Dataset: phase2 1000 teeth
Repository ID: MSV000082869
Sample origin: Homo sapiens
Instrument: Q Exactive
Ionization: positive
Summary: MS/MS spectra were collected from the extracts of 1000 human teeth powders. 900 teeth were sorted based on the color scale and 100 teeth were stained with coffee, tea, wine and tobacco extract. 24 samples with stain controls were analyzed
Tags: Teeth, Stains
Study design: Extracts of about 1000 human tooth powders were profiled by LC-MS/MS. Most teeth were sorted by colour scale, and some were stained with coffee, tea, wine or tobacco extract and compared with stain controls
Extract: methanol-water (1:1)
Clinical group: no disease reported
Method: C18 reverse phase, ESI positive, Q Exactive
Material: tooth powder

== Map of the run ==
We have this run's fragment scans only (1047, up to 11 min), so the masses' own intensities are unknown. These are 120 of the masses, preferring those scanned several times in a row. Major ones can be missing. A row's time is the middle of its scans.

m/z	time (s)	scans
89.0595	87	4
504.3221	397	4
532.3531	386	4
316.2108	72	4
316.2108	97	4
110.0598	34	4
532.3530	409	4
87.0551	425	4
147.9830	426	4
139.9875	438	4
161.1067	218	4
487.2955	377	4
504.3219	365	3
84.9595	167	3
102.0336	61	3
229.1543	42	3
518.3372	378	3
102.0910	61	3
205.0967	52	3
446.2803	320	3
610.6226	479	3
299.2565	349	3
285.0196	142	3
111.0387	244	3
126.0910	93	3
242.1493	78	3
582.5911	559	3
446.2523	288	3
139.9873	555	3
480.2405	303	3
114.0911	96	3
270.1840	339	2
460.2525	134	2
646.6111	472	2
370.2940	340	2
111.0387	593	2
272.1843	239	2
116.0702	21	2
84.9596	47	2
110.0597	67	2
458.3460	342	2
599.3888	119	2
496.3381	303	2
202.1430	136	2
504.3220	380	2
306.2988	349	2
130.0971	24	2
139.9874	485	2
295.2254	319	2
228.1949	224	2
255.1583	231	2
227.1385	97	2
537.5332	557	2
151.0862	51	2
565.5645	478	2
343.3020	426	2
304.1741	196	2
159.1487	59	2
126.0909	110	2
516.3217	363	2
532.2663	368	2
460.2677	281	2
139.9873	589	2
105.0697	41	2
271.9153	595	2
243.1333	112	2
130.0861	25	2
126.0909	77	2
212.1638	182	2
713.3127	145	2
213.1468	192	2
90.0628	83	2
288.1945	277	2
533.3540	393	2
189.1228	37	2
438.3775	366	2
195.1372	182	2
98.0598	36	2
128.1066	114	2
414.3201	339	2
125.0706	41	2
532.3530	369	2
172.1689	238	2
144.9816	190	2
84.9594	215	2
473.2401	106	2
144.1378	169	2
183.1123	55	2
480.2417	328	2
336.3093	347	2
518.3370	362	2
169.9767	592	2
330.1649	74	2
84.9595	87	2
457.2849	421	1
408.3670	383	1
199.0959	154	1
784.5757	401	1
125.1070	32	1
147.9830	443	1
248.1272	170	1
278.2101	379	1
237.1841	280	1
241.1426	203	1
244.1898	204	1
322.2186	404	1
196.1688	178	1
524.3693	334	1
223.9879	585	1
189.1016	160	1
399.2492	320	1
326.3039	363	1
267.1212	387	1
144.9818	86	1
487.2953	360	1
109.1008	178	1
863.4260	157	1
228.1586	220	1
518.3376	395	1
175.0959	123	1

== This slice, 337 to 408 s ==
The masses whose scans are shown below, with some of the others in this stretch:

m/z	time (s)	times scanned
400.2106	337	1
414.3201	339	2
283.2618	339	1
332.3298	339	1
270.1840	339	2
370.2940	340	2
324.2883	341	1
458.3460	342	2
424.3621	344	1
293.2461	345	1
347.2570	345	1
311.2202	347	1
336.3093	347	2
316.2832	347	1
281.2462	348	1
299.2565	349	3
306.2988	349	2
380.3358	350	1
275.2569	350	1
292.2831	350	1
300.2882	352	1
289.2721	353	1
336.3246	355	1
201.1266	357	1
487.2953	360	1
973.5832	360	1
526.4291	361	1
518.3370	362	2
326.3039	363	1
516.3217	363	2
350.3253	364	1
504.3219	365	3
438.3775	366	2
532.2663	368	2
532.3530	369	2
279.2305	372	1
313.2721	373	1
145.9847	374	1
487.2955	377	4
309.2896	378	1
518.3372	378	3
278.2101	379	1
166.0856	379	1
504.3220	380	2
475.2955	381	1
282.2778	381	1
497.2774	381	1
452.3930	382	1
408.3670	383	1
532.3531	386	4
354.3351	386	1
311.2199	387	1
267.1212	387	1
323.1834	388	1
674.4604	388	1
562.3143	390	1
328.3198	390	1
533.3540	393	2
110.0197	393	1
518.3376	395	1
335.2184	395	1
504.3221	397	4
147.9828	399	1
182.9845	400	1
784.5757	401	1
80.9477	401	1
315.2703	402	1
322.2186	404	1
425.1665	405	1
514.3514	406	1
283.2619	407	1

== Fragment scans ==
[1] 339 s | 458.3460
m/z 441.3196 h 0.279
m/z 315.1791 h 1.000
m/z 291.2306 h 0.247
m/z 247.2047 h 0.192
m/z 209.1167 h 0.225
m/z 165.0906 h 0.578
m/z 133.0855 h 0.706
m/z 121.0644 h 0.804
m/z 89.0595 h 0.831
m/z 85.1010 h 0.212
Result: C25H48NO6+; most likely C25H44O6 as [M+NH4]+. No structure assigned. Estimated probability 1.00. Class: Benzene and substituted derivatives.
Candidates for C25H44O6 [M+NH4]+, with the chance of each: CCCCCCC(C)(C)c1ccc(OCCOCCOCCOCCOCCO)cc1: 0.28; CCCCCCCCCc1ccc(OCCOCCOCCOCCOCCO)cc1: 0.14; not listed: 0.58
Assigned peaks: 85.1010 C6H13+; 121.0644 C8H9O+; 165.0906 C10H13O2+; 209.1167 C12H17O3+; 247.2047 C17H27O+; 315.1791 C16H27O6+ (loss of C9H21N); 441.3196 C25H45O6+ (loss of NH3)

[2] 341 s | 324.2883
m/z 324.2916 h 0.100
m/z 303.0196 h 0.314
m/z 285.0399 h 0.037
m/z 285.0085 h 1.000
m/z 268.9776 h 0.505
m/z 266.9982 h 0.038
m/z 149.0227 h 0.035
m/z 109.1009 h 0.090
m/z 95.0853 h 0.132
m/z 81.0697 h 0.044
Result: C20H38NO2+; most likely C20H34O2 as [M+NH4]+. No structure assigned. Some main peaks are unassigned, so the spectrum may be mixed.

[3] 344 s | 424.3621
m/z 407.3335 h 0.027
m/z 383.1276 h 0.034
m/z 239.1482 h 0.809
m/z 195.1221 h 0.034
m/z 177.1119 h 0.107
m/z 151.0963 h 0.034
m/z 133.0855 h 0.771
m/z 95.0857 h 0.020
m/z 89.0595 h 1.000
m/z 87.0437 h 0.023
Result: Likely Laureth-5, CCCCCCCCCCCCOCCOCCOCCOCCOCCO or a close isomer (C22H46O6, [M+NH4]+). Estimated probability 0.77. Class: Organooxygen compounds.
Candidates for C22H46O6 [M+NH4]+, with the chance of each: Laureth-5, CCCCCCCCCCCCOCCOCCOCCOCCOCCO: 0.49; CCCCCCCCCCC(C)OCCOCCOCCOCCOCCO: 0.17; CCCCCCCCCC(CC)OCCOCCOCCOCCOCCO: 0.09; CCCCCCCC(CCCC)OCCOCCOCCOCCOCCO: 0.04; not listed: 0.21
Assigned peaks: 239.1482 C10H23O6+ (loss of C12H27N)

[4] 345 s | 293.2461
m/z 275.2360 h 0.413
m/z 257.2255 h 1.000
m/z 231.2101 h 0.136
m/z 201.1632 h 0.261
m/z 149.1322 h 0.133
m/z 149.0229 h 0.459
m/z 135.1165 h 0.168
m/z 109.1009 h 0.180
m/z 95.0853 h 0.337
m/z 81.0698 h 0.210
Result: C19H33O2+; most likely C19H32O2 as [M+H]+. No structure assigned. Estimated probability 0.87.
Assigned peaks: 81.0698 C6H9+; 95.0853 C7H11+ (loss of C12H22O2); 109.1009 C8H13+ (loss of C11H20O2); 135.1165 C10H15+ (loss of C9H18O2); 149.1322 C11H17+ (loss of C8H16O2); 231.2101 C17H27+ (loss of C2H6O2); 257.2255 C19H29+ (loss of 2 H2O); 275.2360 C19H31O+ (loss of H2O)

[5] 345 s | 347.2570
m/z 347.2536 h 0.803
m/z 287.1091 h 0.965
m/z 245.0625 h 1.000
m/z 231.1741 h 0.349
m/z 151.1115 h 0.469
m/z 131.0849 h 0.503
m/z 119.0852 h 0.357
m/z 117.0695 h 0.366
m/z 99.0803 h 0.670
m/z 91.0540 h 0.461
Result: Small ions: 151.1115 C10H15O+, 131.0849 C10H11+, 119.0852 C9H11+, 117.0695 C9H9+, 99.0803 C6H11O+, 91.0540 C7H7+. Commonly read as 91.0540 (benzyl or tropylium), though other structures fit. No confident formula. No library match.

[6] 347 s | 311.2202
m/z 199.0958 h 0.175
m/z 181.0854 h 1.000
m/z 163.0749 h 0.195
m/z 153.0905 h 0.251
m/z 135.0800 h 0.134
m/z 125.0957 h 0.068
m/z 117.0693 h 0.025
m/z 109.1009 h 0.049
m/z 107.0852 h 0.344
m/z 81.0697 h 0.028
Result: C18H31O4+; most likely C18H30O4 as [M+H]+. No structure assigned. Estimated probability 0.86.
Candidates for C18H30O4 [M+H]+, with the chance of each: CC(C)COC(=O)C1=C(C(=O)OCC(C)C)C(C)CCC1C: 0.09; CC(C(=O)OCC(C)C)=C(C(=O)OCC(C)C)C1CCCC1: 0.07; dibutyl 3,6-dimethylcyclohexene-1,2-dicarboxylate, CCCCOC(=O)C1=C(C(=O)OCCCC)C(C)CCC1C: 0.06; CC1=CCC(C(=O)OCC(C)C)C(C(=O)OCC(C)C)C1C: 0.05; CC1=CC(C)C(C(=O)OCC(C)C)C(C(=O)OCC(C)C)C1: 0.04; not listed: 0.69
Assigned peaks: 107.0852 C8H11+; 109.1009 C8H13+; 125.0957 C8H13O+ (loss of C10H18O3); 135.0800 C9H11O+ (loss of C9H20O3); 153.0905 C9H13O2+ (loss of C9H18O2); 163.0749 C10H11O2+; 181.0854 C10H13O3+ (loss of C8H18O); 199.0958 C10H15O4+ (loss of C8H16)

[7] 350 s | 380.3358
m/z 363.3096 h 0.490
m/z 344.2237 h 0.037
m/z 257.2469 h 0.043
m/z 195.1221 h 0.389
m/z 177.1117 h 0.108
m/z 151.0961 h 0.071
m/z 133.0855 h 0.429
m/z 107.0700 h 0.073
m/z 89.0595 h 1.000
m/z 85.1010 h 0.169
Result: Likely 3,6,9,12-Tetraoxatetracosan-1-ol, CCCCCCCCCCCCOCCOCCOCCOCCO or a close isomer (C20H42O5, [M+NH4]+). Estimated probability 0.83. Class: Organooxygen compounds.
Assigned peaks: 85.1010 C6H13+; 107.0700 C4H11O3+; 151.0961 C6H15O4+; 195.1221 C8H19O5+ (loss of C12H27N); 363.3096 C20H43O5+ (loss of NH3)

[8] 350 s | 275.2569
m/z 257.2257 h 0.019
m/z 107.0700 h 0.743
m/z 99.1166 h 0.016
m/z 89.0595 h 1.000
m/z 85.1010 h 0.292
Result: Likely 2-(2-dodecoxyethoxy)ethanol, CCCCCCCCCCCCOCCOCCO or a close isomer (C16H34O3, [M+H]+). Estimated probability 0.76. Class: Organooxygen compounds.
Assigned peaks: 85.1010 C6H13+ (loss of C10H22O3); 107.0700 C4H11O3+ (loss of C12H24)

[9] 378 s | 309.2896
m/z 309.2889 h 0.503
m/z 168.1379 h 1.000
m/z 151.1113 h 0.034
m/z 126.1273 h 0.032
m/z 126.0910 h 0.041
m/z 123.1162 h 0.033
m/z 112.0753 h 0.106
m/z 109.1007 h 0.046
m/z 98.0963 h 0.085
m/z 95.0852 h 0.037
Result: C19H37N2O+; most likely C19H36N2O as [M+H]+. No structure assigned. Estimated probability 0.95.
Assigned peaks: 98.0963 C6H12N+; 109.1007 C8H13+; 112.0753 C6H10NO+ (loss of C13H27N); 126.0910 C7H12NO+ (loss of C12H25N); 168.1379 C10H18NO+ (loss of C9H19N); 309.2889 C19H37N2O+ precursor

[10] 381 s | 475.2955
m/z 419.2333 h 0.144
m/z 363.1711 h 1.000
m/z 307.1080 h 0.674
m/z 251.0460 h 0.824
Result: [M+H]+ of C28H43O4P; best candidate, uncertain: bis(2,4-ditert-butylphenyl) hydrogen phosphate, CC(C)(C)c1ccc(OP(=O)(O)Oc2ccc(C(C)(C)C)cc2C(C)(C)C)c(C(C)(C)C)c1. Estimated probability 0.51. Class: Organic phosphoric acids and derivatives.
Candidates for C28H43O4P [M+H]+, with the chance of each: bis(2,4-ditert-butylphenyl) hydrogen phosphate, CC(C)(C)c1ccc(OP(=O)(O)Oc2ccc(C(C)(C)C)cc2C(C)(C)C)c(C(C)(C)C)c1: 0.51; not listed: 0.49
Assigned peaks: 251.0460 C12H12O4P+; 307.1080 C16H20O4P+ (loss of C12H24); 363.1711 C20H28O4P+ (loss of C8H16); 419.2333 C24H36O4P+ (loss of C4H8)

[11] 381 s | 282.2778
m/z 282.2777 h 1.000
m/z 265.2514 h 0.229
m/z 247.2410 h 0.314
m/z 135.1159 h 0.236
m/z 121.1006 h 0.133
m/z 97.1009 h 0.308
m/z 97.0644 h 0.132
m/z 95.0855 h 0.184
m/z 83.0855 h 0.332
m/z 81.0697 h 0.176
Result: A weak lead: FA 18:1 amide, C18H35NO, [M+H]+. Estimated probability 0.52.
Assigned peaks: 81.0697 C6H9+; 83.0855 C6H11+ (loss of C12H25NO); 95.0855 C7H11+ (loss of C11H25NO); 97.0644 C6H9O+ (loss of C12H27N); 97.1009 C7H13+ (loss of C11H23NO); 121.1006 C9H13+; 135.1159 C10H15+; 247.2410 C18H31+ (loss of H2O + NH3); 265.2514 C18H33O+ (loss of NH3); 282.2777 C18H36NO+ precursor

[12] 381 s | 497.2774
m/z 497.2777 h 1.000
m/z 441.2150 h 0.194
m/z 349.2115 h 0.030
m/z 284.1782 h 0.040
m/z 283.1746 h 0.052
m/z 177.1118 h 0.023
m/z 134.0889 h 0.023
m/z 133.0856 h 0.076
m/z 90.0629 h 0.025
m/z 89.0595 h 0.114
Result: Comes out with scan 10, and together they fit one molecule, C28H43O4P, as [M+H]+ there and [M+Na]+ here. So this ion is probably C28H43NaO4P+.

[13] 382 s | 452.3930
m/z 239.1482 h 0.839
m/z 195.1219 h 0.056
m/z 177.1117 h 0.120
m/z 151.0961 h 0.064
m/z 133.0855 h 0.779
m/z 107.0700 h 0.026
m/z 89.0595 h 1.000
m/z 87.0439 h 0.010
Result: Likely CCCCCCCCCCCCCCOCCOCCOCCOCCOCCO or a close isomer (C24H50O6, [M+NH4]+). Estimated probability 0.75. Class: Organooxygen compounds.
Assigned peaks: 151.0961 C6H15O4+; 195.1219 C8H19O5+; 239.1482 C10H23O6+

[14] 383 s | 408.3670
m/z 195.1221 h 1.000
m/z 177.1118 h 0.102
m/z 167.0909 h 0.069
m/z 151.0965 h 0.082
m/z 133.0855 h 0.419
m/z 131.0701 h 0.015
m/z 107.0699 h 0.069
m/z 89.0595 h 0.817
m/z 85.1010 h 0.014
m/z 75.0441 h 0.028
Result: [M+NH4]+ of C22H46O5; a weak lead is 2-[2-[2-(2-tetradecoxyethoxy)ethoxy]ethoxy]ethanol, CCCCCCCCCCCCCCOCCOCCOCCOCCO or something close to it. Estimated probability 0.64.
Assigned peaks: 107.0699 C4H11O3+; 151.0965 C6H15O4+; 167.0909 C6H15O5+; 195.1221 C8H19O5+

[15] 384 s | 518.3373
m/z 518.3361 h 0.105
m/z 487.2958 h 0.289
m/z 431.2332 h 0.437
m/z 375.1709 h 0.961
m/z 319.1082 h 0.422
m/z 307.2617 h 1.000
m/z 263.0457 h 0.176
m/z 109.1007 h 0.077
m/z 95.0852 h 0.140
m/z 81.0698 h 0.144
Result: Precursor loses CH5N to 487.2958. Small ions: 109.1007 C8H13+, 95.0852 C7H11+, 81.0698 C6H9+. Candidate ion formulas, none certain: C30H49NO4P+, score 0.31. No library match.

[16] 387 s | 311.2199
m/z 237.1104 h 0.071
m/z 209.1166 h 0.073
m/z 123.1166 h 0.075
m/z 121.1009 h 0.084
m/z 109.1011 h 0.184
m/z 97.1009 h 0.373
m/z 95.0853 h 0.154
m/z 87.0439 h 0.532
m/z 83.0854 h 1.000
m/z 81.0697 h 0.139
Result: C18H31O4+; most likely C18H30O4 as [M+H]+. No structure assigned. Estimated probability 0.72.
Candidates for C18H30O4 [M+H]+, with the chance of each: 10-(2-methylprop-2-enoyloxy)decyl 2-methylprop-2-enoate, C=C(C)C(=O)OCCCCCCCCCCOC(=O)C(=C)C: 0.26; C=C(C)C(=O)OCCC(CCCCC)CCOC(=O)C(=C)C: 0.03; C=C(C)C(=O)OCC(CCC)(CCCC)COC(=O)C(=C)C: 0.03; not listed: 0.68
Assigned peaks: 81.0697 C6H9+; 83.0854 C6H11+; 87.0439 C4H7O2+; 95.0853 C7H11+; 97.1009 C7H13+; 109.1011 C8H13+; 121.1009 C9H13+ (loss of C9H18O4); 123.1166 C9H15+ (loss of C9H16O4); 209.1166 C12H17O3+ (loss of C6H14O)

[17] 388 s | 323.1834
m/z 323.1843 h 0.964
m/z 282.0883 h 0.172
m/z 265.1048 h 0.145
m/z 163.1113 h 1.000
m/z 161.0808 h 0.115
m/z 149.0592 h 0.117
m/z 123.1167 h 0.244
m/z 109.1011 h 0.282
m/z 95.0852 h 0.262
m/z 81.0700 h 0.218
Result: Tentative composition C18H27O5+. The call may need more than this one scan. Estimated probability 0.63.
Assigned peaks: 81.0700 C6H9+; 95.0852 C7H11+; 109.1011 C8H13+; 123.1167 C9H15+; 149.0592 C9H9O2+ (loss of C9H18O3); 161.0808 C7H13O4+ (loss of C11H14O); 163.1113 C11H15O+ (loss of C7H12O4); 323.1843 C18H27O5+ precursor

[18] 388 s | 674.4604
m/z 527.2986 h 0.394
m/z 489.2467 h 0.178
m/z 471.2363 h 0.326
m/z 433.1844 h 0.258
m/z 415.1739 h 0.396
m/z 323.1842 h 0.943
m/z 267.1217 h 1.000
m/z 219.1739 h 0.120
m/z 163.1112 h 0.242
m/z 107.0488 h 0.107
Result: Likely CC(C)(C)c1cc(CCC(=O)OCC(CO)(CO)COC(=O)CCc2cc(C(C)(C)C)c(O)c(C(C)(C)C)c2)cc(C(C)(C)C)c1O (C39H60O8, [M+NH4]+). Estimated probability 0.77. Class: Benzene and substituted derivatives.
Candidates for C39H60O8 [M+NH4]+, with the chance of each: CC(C)(C)c1cc(CCC(=O)OCC(CO)(CO)COC(=O)CCc2cc(C(C)(C)C)c(O)c(C(C)(C)C)c2)cc(C(C)(C)C)c1O: 0.77; not listed: 0.23
Assigned peaks: 107.0488 C7H7O+ hydroxybenzyl; 163.1112 C11H15O+; 219.1739 C15H23O+ (piece *Cc1cc(C(C)(C)C)c(O)c(C(C)(C)C)c1); 267.1217 C14H19O5+; 323.1842 C18H27O5+; 433.1844 C23H29O8+; 489.2467 C27H37O8+ (loss of C12H27N)

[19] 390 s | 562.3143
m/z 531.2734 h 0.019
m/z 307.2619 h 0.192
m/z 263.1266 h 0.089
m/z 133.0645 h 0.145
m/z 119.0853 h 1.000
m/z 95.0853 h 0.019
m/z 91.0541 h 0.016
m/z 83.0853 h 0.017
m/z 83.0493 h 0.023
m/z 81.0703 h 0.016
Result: Candidate ion formulas, none certain: C34H44NO6+, score 0.77. Under C34H44NO6+: fragment formulas: 307.2619 C20H35O2+, 263.1266 C15H19O4+, 133.0645 C9H9O+, 119.0853 C9H11+. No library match.

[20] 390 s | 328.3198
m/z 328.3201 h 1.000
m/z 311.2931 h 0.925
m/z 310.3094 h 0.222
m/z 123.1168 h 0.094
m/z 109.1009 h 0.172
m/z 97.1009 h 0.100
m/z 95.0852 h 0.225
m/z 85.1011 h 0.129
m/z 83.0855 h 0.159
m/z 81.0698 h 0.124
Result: Likely NAE 18:0, CCCCCCCCCCCCCCCCCC(=O)NCCO or a close isomer (C20H41NO2, [M+H]+). Estimated probability 0.82. Class: Organonitrogen compounds.
Assigned peaks: 81.0698 C6H9+; 83.0855 C6H11+; 85.1011 C6H13+; 95.0852 C7H11+; 97.1009 C7H13+; 109.1009 C8H13+; 123.1168 C9H15+; 310.3094 C20H40NO+ (loss of H2O); 311.2931 C20H39O2+ (loss of NH3); 328.3201 C20H42NO2+ precursor

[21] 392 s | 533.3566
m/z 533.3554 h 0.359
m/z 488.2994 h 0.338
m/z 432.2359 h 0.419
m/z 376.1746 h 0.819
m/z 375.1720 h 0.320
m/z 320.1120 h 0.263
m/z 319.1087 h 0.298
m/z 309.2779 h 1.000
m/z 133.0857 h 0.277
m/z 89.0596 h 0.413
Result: Precursor loses C2H7N to 488.2994. Small ions: 133.0857 C6H13O3+, 89.0596 C4H9O2+. Commonly read as 133.0857 (polyethylene glycol unit), 89.0596 (polyethylene glycol unit), though other structures fit. Candidate ion formulas, none certain: C30H49N2O6+, score 0.48. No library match.

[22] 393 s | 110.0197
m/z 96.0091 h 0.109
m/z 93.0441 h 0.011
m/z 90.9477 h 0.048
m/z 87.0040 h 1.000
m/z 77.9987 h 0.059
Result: Reads as inorganic or metal-containing ion. Estimated probability 0.92.

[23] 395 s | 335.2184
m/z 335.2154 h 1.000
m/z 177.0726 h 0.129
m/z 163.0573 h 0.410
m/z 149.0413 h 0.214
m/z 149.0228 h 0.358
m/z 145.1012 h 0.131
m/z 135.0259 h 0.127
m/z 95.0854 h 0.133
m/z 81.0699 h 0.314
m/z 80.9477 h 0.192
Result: Small ions: 95.0854 C7H11+, 81.0699 C6H9+. No confident formula. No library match.

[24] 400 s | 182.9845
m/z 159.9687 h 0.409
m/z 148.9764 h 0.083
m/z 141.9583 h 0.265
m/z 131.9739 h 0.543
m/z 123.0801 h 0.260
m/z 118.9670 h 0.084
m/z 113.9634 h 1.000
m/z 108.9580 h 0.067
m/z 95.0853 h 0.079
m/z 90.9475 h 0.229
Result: Likely iron adduct ion: FeC5H7N2O2+. This scan alone may not settle the call. Estimated probability 0.89.

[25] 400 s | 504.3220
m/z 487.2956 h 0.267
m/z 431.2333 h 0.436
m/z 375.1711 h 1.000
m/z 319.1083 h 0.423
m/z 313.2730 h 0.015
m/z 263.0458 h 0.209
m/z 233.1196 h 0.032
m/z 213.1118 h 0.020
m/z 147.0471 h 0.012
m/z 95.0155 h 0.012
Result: [M+NH4]+ of C29H43O4P; best candidate, uncertain: CC(C)(C)c1cc2c(c(C(C)(C)C)c1)OP(=O)(O)Oc1c(cc(C(C)(C)C)cc1C(C)(C)C)C2. Estimated probability 0.63.
Candidates for C29H43O4P [M+NH4]+, with the chance of each: CC(C)(C)c1cc2c(c(C(C)(C)C)c1)OP(=O)(O)Oc1c(cc(C(C)(C)C)cc1C(C)(C)C)C2: 0.63; not listed: 0.37
Assigned peaks: 263.0458 C13H12O4P+; 319.1083 C17H20O4P+ (loss of C12H27N); 375.1711 C21H28O4P+ (loss of C8H19N); 431.2333 C25H36O4P+ (loss of C4H11N); 487.2956 C29H44O4P+ (loss of NH3)

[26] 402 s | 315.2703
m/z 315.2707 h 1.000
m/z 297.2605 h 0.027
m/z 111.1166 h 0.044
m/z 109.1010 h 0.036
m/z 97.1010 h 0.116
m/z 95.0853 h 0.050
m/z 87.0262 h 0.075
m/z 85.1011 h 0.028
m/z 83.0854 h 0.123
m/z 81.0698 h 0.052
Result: C19H39OS+; most likely C19H38OS as [M+H]+. No structure assigned. Estimated probability 0.76.
Assigned peaks: 81.0698 C6H9+; 83.0854 C6H11+; 85.1011 C6H13+; 87.0262 C4H7S+; 95.0853 C7H11+; 97.1010 C7H13+; 109.1010 C8H13+; 111.1166 C8H15+; 297.2605 C19H37S+ (loss of H2O); 315.2707 C19H39OS+ precursor

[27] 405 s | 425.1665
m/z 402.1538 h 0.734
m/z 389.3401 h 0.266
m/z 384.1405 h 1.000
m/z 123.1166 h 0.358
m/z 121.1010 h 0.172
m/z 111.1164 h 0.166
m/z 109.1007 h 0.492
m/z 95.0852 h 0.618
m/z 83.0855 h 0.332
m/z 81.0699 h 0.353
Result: Small ions: 123.1166 C9H15+, 121.1010 C9H13+, 111.1164 C8H15+, 109.1007 C8H13+, 95.0852 C7H11+, 83.0855 C6H11+, 81.0699 C6H9+. No confident formula. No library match.

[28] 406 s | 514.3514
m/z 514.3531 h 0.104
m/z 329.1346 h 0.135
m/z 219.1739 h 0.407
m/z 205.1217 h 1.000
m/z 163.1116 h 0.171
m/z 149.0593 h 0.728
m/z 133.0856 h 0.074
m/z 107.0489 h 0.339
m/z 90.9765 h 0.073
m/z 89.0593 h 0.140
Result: C31H48NO5+; most likely C31H44O5 as [M+NH4]+. No structure assigned. Estimated probability 0.88.
Candidates for C31H44O5 [M+NH4]+, with the chance of each: Cc1cc(CCC(=O)O)cc(C(C)(C)C)c1OC(=O)CCc1cc(C(C)(C)C)c(O)c(C(C)(C)C)c1: 0.15; not listed: 0.85
Assigned peaks: 107.0489 C7H7O+; 149.0593 C9H9O2+; 163.1116 C11H15O+; 205.1217 C13H17O2+; 219.1739 C15H23O+; 514.3531 C31H48NO5+ precursor

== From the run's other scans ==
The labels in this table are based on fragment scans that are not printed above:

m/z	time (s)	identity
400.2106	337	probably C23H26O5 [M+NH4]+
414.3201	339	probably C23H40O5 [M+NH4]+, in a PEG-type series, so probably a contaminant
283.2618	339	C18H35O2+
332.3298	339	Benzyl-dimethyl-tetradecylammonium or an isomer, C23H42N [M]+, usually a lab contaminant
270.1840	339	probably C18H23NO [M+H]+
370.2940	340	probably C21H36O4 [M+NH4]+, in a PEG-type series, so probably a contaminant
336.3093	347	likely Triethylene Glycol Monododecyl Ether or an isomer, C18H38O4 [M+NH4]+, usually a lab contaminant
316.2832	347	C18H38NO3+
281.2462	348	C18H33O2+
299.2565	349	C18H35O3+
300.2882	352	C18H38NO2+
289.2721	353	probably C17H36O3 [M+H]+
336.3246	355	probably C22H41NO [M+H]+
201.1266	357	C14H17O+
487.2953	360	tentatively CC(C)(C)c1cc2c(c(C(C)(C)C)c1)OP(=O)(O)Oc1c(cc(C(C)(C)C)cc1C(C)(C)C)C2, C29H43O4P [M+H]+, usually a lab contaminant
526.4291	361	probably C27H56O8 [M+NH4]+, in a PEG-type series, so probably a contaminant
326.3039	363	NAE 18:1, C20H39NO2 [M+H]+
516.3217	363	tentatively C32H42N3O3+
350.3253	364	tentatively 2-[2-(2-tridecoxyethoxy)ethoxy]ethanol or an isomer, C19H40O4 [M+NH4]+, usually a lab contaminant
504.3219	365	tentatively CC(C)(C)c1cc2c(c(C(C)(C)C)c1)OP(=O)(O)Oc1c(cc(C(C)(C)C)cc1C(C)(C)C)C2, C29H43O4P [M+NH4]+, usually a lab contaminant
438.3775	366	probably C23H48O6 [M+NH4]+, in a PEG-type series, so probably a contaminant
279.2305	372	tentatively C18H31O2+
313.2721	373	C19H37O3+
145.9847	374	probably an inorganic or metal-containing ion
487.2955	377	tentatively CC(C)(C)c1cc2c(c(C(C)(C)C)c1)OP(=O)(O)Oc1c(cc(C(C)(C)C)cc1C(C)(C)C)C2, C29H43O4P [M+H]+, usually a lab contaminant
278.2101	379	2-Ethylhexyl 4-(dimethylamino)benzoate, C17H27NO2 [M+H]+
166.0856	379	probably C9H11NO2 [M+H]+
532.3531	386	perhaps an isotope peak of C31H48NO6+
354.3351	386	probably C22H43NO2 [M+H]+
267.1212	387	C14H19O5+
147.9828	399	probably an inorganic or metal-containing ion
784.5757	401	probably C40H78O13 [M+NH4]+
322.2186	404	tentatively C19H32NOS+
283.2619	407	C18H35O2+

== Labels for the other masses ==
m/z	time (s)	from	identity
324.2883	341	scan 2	probably C20H34O2 [M+NH4]+ (the spectrum may be mixed)
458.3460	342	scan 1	probably C25H44O6 [M+NH4]+, in a PEG-type series, so probably a contaminant
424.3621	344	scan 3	likely Laureth-5 or an isomer, C22H46O6 [M+NH4]+, usually a lab contaminant
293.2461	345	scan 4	probably C19H32O2 [M+H]+
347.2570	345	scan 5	unlabelled
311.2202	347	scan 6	probably C18H30O4 [M+H]+
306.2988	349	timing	probably [M+NH4]+ of the molecule that gives 289.2721 (C17H36O3)
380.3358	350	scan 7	likely 3,6,9,12-Tetraoxatetracosan-1-ol or an isomer, C20H42O5 [M+NH4]+, usually a lab contaminant
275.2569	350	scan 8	likely 2-(2-dodecoxyethoxy)ethanol or an isomer, C16H34O3 [M+H]+, usually a lab contaminant
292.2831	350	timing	probably [M+NH4]+ of the molecule that gives 275.2569 (likely 2-(2-dodecoxyethoxy)ethanol or an isomer), usually a lab contaminant
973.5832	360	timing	probably [2M+H]+ of the molecule that gives 487.2953 (C29H43O4P), usually a lab contaminant
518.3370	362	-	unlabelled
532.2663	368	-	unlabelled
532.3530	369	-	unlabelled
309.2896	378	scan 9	probably C19H36N2O [M+H]+
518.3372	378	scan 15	unlabelled
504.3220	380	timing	probably [M+NH4]+ of the molecule that gives 487.2955 (C29H43O4P), usually a lab contaminant
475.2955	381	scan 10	tentatively bis(2,4-ditert-butylphenyl) hydrogen phosphate, C28H43O4P [M+H]+, usually a lab contaminant
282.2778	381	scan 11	tentatively FA 18:1 amide, C18H35NO [M+H]+, usually a lab contaminant
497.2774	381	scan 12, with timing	probably [M+Na]+ of the molecule that gives 475.2955 (C28H43O4P), usually a lab contaminant
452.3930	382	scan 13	likely CCCCCCCCCCCCCCOCCOCCOCCOCCOCCO or an isomer, C24H50O6 [M+NH4]+, usually a lab contaminant
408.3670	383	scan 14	tentatively 2-[2-[2-(2-tetradecoxyethoxy)ethoxy]ethoxy]ethanol or an isomer, C22H46O5 [M+NH4]+, usually a lab contaminant
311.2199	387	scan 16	probably C18H30O4 [M+H]+
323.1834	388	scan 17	tentatively C18H27O5+
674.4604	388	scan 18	likely CC(C)(C)c1cc(CCC(=O)OCC(CO)(CO)COC(=O)CCc2cc(C(C)(C)C)c(O)c(C(C)(C)C)c2)cc(C(C)(C)C)c1O, C39H60O8 [M+NH4]+, usually a lab contaminant
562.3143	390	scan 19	unlabelled
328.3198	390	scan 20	likely NAE 18:0 or an isomer, C20H41NO2 [M+H]+
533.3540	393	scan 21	unlabelled
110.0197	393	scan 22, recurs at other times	probably an inorganic or metal-containing ion (perhaps background, or a peak's tail)
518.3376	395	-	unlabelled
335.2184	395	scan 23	unlabelled
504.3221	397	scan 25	tentatively CC(C)(C)c1cc2c(c(C(C)(C)C)c1)OP(=O)(O)Oc1c(cc(C(C)(C)C)cc1C(C)(C)C)C2, C29H43O4P [M+NH4]+, usually a lab contaminant
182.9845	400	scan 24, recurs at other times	probably an iron adduct ion (perhaps background, or a peak's tail)
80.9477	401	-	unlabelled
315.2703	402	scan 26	probably C19H38OS [M+H]+
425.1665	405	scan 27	unlabelled
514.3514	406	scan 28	probably C31H44O5 [M+NH4]+

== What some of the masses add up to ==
- At 350 s, 2 masses probably come from one molecule, likely 2-(2-dodecoxyethoxy)ethanol or an isomer (C16H34O3), usually a lab contaminant: 275.2569 [M+H]+ and 292.2831 [M+NH4]+.
- At 353 s, 2 masses probably come from one molecule, C17H36O3: 289.2721 [M+H]+ and 306.2988 [M+NH4]+.
- At 360 s, 2 masses probably come from one molecule, tentatively CC(C)(C)c1cc2c(c(C(C)(C)C)c1)OP(=O)(O)Oc1c(cc(C(C)(C)C)cc1C(C)(C)C)C2 (C29H43O4P), usually a lab contaminant: 487.2953 [M+H]+ and 973.5832 [2M+H]+.
- At 377 s, 2 masses probably come from one molecule, tentatively CC(C)(C)c1cc2c(c(C(C)(C)C)c1)OP(=O)(O)Oc1c(cc(C(C)(C)C)cc1C(C)(C)C)C2 (C29H43O4P), usually a lab contaminant: 487.2955 [M+H]+ and 504.3220 [M+NH4]+.
- At 381 s, 2 masses probably come from one molecule, tentatively bis(2,4-ditert-butylphenyl) hydrogen phosphate (C28H43O4P), usually a lab contaminant: 475.2955 [M+H]+ and 497.2774 [M+Na]+.